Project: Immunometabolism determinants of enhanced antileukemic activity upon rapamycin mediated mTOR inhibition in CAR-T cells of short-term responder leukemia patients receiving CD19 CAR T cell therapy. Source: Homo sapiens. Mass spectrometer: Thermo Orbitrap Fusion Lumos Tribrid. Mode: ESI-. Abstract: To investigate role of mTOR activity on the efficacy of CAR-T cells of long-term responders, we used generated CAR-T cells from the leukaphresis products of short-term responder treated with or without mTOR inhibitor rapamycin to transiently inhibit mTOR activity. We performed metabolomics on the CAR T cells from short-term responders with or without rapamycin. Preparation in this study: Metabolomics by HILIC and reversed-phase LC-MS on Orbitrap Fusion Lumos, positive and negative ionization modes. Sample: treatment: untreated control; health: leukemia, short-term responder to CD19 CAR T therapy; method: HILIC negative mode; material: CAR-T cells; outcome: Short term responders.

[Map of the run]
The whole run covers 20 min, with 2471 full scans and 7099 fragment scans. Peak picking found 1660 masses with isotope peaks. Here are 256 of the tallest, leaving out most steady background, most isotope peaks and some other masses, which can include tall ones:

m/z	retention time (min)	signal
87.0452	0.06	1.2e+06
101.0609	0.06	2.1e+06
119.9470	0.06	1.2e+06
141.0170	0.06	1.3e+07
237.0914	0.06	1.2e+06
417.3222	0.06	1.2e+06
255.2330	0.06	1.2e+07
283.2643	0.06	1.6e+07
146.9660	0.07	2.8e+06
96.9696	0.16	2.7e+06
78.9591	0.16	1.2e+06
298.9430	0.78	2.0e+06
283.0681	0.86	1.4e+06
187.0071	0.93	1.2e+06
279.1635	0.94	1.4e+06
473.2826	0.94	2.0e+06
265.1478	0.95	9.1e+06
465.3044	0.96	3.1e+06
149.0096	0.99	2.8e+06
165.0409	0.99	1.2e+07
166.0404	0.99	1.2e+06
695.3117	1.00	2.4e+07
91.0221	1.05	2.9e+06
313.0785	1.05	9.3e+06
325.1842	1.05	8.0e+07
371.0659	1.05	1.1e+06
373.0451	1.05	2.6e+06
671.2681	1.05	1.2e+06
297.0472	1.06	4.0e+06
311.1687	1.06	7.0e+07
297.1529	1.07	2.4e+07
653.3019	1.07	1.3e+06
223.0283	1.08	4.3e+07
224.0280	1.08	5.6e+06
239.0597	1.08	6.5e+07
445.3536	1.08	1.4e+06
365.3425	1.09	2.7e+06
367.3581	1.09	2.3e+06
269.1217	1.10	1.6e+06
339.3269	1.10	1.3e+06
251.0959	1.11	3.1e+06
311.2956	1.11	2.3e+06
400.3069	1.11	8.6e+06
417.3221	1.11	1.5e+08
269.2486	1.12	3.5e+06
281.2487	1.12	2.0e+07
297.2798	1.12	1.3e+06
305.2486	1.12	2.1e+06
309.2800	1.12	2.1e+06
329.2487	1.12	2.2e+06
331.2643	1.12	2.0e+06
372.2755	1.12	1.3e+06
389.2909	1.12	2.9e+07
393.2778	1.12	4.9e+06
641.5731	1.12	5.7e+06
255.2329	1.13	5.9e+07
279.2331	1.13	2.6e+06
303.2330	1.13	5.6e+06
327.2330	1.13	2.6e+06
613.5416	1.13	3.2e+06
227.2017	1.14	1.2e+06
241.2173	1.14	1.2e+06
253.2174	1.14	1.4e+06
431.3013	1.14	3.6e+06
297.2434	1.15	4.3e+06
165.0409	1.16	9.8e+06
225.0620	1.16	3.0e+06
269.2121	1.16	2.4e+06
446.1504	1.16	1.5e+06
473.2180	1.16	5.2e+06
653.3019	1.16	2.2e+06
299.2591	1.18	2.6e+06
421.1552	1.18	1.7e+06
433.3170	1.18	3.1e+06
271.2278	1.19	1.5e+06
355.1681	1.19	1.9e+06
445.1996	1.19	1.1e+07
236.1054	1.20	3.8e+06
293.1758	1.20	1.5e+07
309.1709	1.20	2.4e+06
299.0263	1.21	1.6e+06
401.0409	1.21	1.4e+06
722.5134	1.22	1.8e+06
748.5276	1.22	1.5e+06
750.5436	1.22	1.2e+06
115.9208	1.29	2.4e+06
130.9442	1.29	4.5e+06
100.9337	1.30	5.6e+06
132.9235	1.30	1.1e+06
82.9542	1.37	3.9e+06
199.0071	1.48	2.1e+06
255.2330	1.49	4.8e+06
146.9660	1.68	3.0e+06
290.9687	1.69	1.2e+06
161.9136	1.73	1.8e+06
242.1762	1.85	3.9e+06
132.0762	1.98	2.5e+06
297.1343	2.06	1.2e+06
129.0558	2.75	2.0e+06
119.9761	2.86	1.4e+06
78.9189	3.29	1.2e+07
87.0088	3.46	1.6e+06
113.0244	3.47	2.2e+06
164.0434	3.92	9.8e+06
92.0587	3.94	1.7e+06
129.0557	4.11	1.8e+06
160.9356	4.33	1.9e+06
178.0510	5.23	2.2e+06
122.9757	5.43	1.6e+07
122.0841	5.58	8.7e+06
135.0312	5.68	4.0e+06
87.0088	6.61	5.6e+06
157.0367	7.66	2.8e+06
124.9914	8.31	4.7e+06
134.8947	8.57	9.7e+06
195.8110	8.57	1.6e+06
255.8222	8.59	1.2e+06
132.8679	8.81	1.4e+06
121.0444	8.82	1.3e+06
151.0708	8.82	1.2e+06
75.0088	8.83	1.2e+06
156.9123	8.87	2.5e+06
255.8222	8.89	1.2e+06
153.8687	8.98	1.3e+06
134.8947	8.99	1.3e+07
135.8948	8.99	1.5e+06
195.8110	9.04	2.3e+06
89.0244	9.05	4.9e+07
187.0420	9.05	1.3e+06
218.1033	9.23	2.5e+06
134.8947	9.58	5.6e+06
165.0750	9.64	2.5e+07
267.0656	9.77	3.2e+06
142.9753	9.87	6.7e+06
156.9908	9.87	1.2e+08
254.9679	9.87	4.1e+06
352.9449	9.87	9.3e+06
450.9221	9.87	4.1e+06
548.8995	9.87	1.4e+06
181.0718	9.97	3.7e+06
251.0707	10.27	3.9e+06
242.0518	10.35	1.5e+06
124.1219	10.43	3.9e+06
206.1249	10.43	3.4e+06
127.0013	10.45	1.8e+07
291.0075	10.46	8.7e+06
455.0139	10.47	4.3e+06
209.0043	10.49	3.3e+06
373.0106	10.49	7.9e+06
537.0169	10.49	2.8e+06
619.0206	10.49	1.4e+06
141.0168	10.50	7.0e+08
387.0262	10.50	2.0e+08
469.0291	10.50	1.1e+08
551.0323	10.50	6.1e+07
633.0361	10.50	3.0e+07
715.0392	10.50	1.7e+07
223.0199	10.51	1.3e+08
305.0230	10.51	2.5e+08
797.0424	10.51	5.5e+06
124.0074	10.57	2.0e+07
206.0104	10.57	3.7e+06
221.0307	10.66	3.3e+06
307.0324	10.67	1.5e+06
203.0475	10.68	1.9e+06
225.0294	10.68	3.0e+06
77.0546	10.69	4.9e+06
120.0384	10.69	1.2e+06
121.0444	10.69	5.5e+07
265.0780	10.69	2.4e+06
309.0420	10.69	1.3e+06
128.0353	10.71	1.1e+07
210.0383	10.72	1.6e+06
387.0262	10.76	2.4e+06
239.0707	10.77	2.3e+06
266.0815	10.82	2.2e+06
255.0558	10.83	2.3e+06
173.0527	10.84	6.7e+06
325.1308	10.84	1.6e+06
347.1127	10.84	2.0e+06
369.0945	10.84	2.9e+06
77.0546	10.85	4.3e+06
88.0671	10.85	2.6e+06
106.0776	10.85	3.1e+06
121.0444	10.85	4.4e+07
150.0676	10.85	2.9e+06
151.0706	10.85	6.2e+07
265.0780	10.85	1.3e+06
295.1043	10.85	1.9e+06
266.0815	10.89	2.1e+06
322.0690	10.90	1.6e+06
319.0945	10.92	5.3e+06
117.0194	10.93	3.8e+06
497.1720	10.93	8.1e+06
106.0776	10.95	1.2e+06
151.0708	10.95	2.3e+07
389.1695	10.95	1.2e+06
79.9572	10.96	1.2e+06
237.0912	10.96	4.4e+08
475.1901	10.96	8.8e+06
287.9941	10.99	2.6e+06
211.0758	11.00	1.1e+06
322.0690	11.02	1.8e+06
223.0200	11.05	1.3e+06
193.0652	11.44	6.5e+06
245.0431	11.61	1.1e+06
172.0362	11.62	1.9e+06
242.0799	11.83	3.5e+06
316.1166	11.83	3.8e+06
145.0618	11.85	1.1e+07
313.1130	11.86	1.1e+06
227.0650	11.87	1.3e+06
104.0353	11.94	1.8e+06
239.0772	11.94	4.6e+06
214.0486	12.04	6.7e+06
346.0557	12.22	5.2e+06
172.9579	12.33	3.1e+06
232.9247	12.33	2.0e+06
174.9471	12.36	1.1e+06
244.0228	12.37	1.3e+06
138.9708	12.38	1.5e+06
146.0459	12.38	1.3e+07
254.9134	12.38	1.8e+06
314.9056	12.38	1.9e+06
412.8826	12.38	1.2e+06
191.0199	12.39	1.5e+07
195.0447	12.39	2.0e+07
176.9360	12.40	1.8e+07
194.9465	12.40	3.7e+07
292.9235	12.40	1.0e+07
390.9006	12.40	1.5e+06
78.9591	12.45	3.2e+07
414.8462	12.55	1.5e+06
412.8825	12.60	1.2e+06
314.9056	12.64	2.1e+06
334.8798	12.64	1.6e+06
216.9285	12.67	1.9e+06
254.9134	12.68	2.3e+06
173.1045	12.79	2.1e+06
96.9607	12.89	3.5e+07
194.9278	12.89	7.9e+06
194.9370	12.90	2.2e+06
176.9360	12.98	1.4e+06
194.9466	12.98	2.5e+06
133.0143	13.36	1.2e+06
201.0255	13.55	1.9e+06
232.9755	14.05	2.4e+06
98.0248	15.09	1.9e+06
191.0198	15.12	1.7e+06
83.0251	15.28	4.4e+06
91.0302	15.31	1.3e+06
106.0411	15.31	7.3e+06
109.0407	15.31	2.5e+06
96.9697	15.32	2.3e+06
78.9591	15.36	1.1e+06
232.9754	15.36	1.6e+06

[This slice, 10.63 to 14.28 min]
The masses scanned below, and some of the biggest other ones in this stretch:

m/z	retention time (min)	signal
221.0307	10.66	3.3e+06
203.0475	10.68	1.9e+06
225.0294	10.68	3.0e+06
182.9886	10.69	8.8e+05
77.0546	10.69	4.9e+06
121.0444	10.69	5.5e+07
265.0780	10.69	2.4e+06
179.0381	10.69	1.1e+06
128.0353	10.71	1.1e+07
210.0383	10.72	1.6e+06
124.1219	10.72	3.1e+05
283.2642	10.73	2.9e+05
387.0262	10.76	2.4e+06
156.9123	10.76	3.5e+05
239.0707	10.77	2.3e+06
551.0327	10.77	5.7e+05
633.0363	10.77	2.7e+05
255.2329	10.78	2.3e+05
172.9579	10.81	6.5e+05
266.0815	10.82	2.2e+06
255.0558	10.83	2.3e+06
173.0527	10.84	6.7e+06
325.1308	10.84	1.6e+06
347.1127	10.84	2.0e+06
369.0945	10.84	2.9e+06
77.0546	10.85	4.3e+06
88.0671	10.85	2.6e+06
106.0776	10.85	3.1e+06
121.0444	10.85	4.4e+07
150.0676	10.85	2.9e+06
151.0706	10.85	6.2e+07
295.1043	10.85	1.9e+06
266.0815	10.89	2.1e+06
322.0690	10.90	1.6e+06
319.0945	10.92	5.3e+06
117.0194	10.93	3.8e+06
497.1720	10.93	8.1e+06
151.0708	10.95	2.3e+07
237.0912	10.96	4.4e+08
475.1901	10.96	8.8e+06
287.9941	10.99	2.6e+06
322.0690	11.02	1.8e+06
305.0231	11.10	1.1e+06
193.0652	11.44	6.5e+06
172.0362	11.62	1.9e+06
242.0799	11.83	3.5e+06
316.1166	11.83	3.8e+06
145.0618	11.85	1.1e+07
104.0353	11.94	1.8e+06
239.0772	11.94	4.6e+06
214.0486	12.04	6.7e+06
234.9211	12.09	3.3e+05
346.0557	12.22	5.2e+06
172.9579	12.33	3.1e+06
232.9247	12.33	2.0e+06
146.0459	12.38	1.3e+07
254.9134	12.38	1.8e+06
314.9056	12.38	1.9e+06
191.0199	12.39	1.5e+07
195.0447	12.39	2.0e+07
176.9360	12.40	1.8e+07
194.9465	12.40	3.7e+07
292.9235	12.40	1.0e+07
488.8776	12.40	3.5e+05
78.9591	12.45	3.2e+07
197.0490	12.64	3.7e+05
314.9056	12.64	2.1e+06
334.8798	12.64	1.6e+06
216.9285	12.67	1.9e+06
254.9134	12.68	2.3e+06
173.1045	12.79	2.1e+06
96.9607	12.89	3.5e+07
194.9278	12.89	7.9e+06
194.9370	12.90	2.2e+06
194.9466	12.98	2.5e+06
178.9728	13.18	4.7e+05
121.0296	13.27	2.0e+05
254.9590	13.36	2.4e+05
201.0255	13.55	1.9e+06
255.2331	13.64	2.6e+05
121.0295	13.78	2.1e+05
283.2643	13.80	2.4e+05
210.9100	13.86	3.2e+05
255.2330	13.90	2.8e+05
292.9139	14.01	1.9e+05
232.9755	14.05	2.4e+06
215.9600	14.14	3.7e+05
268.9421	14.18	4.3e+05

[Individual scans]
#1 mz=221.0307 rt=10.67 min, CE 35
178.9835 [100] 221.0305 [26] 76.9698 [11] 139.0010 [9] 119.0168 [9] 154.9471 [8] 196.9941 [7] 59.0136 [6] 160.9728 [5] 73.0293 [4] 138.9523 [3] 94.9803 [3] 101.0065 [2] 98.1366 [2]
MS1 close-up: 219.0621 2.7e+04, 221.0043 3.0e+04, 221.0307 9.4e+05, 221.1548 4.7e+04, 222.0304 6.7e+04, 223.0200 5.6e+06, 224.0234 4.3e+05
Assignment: Reads as inorganic or metal-containing ion. (p = 0.80)

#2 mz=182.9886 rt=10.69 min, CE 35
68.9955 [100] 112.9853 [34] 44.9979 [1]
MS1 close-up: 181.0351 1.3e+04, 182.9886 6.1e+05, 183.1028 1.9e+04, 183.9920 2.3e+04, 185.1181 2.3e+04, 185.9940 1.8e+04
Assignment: Best ion formula, uncertain: C3HF6O2-. (p = 0.88)

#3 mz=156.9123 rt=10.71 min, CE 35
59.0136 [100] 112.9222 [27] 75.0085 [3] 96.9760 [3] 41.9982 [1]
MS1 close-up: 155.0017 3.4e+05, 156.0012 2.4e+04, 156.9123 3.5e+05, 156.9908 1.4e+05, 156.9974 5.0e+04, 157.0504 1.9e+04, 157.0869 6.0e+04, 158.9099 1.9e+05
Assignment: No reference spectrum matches. Formula: undetermined. Neutral losses: CO2 to 112.9222.

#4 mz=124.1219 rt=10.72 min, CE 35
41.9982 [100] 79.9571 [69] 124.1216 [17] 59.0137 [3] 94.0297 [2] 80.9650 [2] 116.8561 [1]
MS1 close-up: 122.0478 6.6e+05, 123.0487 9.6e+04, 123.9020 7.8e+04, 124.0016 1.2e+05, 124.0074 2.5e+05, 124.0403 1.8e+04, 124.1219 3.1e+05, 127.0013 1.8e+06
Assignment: Reads as inorganic or metal-containing ion. A better scan would help confirm this. (p = 0.78) The spectrum may be mixed.

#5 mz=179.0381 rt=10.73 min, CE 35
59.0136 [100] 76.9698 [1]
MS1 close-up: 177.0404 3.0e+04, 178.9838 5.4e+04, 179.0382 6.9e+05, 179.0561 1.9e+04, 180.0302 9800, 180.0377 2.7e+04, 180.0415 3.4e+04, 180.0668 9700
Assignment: Best ion formula, uncertain: C6H11O4S-. (p = 0.54)

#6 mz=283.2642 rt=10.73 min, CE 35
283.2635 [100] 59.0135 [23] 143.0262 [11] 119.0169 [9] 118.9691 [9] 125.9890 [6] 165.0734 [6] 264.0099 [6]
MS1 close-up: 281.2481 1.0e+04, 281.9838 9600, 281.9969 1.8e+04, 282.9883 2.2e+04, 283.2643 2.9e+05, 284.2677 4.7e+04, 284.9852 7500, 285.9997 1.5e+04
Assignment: Likely formula C18H36O2 ([M-H]-, ion C18H35O2-).

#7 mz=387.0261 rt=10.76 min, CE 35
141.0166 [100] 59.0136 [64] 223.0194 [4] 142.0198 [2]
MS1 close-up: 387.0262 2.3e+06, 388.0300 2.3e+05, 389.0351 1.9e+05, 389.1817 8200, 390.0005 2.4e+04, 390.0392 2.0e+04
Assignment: Reads as salt cluster ion (C10H15O10Na4-). (p = 0.86)

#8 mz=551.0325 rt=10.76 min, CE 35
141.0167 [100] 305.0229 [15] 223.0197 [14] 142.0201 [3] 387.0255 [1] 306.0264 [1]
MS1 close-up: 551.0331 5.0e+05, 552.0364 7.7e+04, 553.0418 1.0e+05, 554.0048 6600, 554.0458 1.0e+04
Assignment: Reads as salt cluster ion (C14H21O14Na6-). (p = 0.94)

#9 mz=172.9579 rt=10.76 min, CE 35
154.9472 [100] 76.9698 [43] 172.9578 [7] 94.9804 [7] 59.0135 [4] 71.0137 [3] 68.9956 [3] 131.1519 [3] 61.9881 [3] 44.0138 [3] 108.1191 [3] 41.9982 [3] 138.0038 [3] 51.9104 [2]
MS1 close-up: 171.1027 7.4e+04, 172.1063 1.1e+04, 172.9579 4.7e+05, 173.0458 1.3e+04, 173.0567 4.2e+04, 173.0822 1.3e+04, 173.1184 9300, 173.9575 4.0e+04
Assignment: Reads as inorganic or metal-containing ion. (p = 0.80)

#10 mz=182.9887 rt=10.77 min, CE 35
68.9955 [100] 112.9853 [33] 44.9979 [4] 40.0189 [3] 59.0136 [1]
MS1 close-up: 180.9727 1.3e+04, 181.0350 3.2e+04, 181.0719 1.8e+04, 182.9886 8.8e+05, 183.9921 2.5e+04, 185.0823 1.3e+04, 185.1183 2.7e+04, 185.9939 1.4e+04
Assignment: The ion is C3HF6O2-. A better scan would help confirm this. (p = 0.94)

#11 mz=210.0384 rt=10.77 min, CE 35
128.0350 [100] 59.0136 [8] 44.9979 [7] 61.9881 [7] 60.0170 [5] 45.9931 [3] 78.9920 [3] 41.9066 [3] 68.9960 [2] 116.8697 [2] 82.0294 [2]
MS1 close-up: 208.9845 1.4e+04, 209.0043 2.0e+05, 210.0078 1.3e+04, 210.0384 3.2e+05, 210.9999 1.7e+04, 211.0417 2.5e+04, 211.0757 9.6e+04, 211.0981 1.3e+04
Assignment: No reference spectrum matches. Formula: undetermined. By mass alone: 128.0350 C5H6NO3-, 59.0136 C2H3O2-.

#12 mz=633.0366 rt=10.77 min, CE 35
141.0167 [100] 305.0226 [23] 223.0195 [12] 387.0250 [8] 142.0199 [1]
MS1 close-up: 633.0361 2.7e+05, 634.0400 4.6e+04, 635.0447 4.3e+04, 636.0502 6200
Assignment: Reads as salt cluster ion (C16H24O16Na7-). (p = 0.73)

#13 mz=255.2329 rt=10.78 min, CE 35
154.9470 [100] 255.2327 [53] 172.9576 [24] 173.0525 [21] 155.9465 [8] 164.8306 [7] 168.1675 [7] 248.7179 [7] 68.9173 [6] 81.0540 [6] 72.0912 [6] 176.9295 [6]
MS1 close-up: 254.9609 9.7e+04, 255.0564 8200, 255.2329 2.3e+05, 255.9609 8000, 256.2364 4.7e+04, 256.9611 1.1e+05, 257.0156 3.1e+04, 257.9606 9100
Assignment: The ion is C16H31O2-. Some main peaks are unassigned, so the spectrum may be mixed.

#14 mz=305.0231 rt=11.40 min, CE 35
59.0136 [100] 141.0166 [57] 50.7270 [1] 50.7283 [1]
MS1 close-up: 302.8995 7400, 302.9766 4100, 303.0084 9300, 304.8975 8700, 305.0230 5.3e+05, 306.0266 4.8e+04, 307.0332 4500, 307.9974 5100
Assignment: Reads as salt cluster ion (C8H12O8Na3-). (p = 0.97)

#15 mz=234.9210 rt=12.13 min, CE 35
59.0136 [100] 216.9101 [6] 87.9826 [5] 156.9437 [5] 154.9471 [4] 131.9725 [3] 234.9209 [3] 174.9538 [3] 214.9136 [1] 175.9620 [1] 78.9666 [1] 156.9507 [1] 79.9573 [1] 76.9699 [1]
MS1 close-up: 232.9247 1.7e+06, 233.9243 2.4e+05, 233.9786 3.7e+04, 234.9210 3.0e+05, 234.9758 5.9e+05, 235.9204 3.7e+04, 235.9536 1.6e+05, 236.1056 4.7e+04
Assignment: Reads as inorganic or metal-containing ion. (p = 0.80) The spectrum may be mixed.

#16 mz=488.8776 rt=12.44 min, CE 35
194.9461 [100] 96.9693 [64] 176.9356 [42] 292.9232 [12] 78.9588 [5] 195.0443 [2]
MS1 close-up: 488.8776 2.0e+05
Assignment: Reads as inorganic or metal-containing ion. (p = 0.80)

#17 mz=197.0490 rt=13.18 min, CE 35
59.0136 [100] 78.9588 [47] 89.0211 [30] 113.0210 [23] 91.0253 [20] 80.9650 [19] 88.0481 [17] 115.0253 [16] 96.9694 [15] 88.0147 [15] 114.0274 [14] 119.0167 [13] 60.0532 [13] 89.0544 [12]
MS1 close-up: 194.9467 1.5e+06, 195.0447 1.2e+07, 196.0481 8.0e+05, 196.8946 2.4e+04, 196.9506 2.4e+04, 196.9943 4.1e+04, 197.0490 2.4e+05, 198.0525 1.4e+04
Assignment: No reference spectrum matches. Formula: undetermined. By mass alone: 59.0136 C2H3O2-.

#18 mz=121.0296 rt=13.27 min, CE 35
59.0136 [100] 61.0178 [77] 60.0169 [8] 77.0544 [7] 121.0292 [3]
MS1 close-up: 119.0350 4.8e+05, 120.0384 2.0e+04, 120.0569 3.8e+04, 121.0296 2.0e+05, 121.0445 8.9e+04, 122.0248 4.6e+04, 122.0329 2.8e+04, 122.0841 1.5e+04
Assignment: Likely formula C7H6O2 ([M-H]-, ion C7H5O2-).

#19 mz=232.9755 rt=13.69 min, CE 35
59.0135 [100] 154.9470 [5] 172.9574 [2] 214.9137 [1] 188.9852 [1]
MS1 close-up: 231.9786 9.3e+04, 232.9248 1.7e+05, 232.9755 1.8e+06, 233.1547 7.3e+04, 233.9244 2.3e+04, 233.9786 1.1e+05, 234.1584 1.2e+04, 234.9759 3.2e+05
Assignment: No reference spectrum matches. Candidate ion formulas, none certain: C7H5O7S-, score 0.27. By mass alone: 59.0135 C2H3O2-.

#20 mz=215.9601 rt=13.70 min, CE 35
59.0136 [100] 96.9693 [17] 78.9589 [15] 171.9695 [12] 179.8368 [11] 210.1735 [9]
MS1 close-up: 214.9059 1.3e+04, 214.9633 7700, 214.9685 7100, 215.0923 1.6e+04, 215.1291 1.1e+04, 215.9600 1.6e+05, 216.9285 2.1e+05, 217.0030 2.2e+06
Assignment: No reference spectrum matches. Formula: undetermined. Neutral losses: CO2 to 171.9695.

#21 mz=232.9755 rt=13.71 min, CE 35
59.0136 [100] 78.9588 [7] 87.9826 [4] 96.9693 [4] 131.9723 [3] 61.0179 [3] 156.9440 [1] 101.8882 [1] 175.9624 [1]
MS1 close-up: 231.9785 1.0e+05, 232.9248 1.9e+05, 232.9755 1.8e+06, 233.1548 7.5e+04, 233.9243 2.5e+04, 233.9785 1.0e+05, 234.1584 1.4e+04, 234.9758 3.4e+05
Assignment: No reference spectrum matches. Candidate ion formulas, none certain: C7H5O7S-, score 0.30. By mass alone: 59.0136 C2H3O2-.

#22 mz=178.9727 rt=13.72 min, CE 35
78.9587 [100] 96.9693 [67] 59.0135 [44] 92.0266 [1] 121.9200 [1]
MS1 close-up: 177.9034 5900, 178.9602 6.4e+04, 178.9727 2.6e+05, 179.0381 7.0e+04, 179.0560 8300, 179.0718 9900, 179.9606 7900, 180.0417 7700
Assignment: Reads as salt cluster ion (C2H5O6PNa-). (p = 0.96)

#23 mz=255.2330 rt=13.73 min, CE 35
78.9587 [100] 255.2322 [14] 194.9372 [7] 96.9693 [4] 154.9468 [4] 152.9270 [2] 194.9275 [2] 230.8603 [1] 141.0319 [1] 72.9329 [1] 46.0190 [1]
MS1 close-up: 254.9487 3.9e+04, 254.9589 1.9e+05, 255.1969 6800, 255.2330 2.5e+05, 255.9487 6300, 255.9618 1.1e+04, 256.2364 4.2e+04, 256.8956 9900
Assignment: Best ion formula, uncertain: C16H31O2-. Some main peaks are unassigned, so the spectrum may be mixed. The spectrum may be mixed.

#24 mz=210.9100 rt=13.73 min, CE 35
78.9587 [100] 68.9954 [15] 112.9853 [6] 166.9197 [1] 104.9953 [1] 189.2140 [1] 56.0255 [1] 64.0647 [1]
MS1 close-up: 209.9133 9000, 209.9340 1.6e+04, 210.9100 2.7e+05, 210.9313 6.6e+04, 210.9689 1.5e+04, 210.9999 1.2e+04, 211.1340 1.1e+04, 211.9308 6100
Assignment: Reads as inorganic or metal-containing ion. (p = 0.80)

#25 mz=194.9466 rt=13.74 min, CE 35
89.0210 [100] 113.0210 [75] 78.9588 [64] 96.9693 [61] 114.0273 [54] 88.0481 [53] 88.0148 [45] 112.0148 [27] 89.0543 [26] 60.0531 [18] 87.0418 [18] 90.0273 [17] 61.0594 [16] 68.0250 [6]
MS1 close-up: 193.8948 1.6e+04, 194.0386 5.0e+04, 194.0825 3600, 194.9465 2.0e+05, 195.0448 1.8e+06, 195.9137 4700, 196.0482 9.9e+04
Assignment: Possibly a dimer of the ion at 96.9693. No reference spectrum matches. Formula: undetermined. Neutral losses: H3PO4 to 96.9693. The spectrum may be mixed.

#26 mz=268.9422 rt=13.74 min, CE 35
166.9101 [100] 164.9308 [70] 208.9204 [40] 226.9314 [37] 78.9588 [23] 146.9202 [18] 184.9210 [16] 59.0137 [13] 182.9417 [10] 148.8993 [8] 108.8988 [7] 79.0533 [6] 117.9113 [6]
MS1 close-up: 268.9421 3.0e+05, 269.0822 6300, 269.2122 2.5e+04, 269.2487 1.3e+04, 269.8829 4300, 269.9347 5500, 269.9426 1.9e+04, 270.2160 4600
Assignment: Reads as inorganic or metal-containing ion. (p = 0.80)

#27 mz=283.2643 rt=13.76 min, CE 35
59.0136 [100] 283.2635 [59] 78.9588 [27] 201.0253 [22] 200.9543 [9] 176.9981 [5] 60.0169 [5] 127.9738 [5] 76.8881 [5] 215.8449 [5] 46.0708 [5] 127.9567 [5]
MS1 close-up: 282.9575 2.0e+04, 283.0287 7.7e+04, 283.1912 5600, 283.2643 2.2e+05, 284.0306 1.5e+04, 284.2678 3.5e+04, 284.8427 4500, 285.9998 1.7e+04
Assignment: Tentatively stearic acid, CCCCCCCCCCCCCCCCCC(=O)O or a related isomer (C18H36O2, [M-H]-). A better scan would help confirm this. (p = 0.63)

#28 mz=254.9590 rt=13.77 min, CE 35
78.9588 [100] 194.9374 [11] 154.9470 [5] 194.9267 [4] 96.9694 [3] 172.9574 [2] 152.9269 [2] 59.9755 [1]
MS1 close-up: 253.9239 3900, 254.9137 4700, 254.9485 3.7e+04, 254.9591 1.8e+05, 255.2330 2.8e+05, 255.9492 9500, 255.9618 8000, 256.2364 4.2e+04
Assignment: Reads as inorganic or metal-containing ion. (p = 0.80) The spectrum may be mixed.

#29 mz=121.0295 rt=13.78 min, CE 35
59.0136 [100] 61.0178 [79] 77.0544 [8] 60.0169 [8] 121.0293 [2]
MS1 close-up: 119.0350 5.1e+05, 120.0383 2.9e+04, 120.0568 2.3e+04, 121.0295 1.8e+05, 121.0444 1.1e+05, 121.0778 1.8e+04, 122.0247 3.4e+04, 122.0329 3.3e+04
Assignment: Likely formula C7H6O2 ([M-H]-, ion C7H5O2-).

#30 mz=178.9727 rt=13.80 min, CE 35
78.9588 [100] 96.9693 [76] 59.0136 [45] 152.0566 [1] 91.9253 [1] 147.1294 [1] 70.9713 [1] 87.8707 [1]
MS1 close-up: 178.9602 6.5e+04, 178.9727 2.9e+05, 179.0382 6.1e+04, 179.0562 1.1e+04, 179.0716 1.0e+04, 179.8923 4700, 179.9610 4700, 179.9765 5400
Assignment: Reads as salt cluster ion (C2H5O6PNa-). (p = 0.96)

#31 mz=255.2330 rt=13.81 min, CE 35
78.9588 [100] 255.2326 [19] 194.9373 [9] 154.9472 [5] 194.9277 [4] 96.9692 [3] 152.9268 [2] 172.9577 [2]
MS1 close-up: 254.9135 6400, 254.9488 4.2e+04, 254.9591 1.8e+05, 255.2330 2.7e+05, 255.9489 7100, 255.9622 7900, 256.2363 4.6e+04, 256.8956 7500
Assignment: Best ion formula, uncertain: C16H31O2-. Some main peaks are unassigned, so the spectrum may be mixed.

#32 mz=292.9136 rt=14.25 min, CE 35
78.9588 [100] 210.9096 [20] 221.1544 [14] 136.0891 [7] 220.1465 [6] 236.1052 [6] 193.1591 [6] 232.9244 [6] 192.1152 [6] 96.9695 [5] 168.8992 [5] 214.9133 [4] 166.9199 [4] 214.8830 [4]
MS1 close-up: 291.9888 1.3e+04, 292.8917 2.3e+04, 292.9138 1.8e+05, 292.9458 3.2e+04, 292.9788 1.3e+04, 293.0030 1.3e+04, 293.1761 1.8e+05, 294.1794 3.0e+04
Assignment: Reads as inorganic or metal-containing ion. (p = 0.80) The spectrum may be mixed.

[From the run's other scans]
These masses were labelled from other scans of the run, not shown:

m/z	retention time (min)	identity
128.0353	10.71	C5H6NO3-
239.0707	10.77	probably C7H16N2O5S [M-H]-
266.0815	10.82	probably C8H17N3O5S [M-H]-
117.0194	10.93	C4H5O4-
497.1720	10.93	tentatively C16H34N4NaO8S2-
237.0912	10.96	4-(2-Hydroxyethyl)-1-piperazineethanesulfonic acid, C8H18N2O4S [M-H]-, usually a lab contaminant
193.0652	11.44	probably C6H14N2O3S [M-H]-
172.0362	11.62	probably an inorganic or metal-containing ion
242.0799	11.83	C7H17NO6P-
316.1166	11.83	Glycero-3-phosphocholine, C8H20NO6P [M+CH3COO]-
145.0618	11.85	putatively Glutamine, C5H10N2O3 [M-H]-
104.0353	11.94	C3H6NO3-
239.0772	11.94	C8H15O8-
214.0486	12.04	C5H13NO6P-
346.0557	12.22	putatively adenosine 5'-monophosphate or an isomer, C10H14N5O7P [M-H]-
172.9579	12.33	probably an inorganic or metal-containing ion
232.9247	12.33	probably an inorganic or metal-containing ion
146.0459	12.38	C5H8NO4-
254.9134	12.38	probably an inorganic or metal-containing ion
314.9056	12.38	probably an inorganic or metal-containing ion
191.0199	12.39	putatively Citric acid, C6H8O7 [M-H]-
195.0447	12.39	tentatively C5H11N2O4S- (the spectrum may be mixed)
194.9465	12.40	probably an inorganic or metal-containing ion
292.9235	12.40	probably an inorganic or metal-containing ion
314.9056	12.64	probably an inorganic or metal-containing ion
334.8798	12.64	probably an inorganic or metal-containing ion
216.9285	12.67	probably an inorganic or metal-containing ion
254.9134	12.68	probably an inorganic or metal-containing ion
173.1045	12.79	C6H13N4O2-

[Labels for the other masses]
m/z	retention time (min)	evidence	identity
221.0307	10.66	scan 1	probably an inorganic or metal-containing ion
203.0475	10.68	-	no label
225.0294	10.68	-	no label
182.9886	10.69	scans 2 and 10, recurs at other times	tentatively C3HF6O2- (perhaps background, or a peak's tail)
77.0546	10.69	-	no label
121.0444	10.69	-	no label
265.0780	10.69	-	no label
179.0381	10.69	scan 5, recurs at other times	tentatively C6H11O4S- (perhaps background, or a peak's tail)
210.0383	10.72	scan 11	no label
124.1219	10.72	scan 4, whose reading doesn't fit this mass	no label
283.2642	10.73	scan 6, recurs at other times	probably C18H36O2 [M-H]- (perhaps background, or a peak's tail)
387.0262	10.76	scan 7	probably a salt cluster ion
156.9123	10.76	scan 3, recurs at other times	no label (perhaps background, or a peak's tail)
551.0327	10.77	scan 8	probably a salt cluster ion
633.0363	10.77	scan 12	probably a salt cluster ion
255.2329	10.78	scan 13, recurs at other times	probably C16H31O2- (the spectrum may be mixed) (perhaps background, or a peak's tail)
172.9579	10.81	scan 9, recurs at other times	probably an inorganic or metal-containing ion (perhaps background, or a peak's tail)
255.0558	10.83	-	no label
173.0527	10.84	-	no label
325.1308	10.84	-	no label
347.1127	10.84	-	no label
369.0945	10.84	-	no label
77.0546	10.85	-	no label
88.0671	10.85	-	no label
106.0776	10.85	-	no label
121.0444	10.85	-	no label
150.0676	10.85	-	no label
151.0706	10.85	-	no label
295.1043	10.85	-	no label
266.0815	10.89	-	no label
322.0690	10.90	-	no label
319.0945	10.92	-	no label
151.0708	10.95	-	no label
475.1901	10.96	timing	probably [2M-H]- of the molecule that gives 237.0912 (C8H18N2O4S), usually a lab contaminant
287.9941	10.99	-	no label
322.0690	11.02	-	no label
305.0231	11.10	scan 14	probably a salt cluster ion
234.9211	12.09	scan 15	probably an inorganic or metal-containing ion
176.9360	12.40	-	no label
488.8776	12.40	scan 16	probably an inorganic or metal-containing ion
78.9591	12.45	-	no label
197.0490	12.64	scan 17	no label
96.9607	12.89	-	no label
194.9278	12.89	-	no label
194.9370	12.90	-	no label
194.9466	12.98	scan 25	no label
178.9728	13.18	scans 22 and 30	probably a salt cluster ion
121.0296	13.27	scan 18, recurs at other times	probably C7H6O2 [M-H]- (perhaps background, or a peak's tail)
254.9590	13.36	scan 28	probably an inorganic or metal-containing ion
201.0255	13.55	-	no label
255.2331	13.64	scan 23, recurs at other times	tentatively C16H31O2- (the spectrum may be mixed) (perhaps background, or a peak's tail)
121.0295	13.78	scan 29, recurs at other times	probably C7H6O2 [M-H]- (perhaps background, or a peak's tail)
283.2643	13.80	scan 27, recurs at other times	tentatively stearic acid or an isomer, C18H36O2 [M-H]- (perhaps background, or a peak's tail)
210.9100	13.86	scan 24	probably an inorganic or metal-containing ion
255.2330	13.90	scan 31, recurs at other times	tentatively C16H31O2- (the spectrum may be mixed) (perhaps background, or a peak's tail)
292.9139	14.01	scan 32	probably an inorganic or metal-containing ion
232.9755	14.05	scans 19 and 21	no label
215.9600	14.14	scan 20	no label
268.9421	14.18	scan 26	probably an inorganic or metal-containing ion

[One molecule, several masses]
- At 10.96 min, 2 masses probably come from one molecule, 4-(2-Hydroxyethyl)-1-piperazineethanesulfonic acid (C8H18N2O4S), usually a lab contaminant: 237.0912 [M-H]- and 475.1901 [2M-H]-.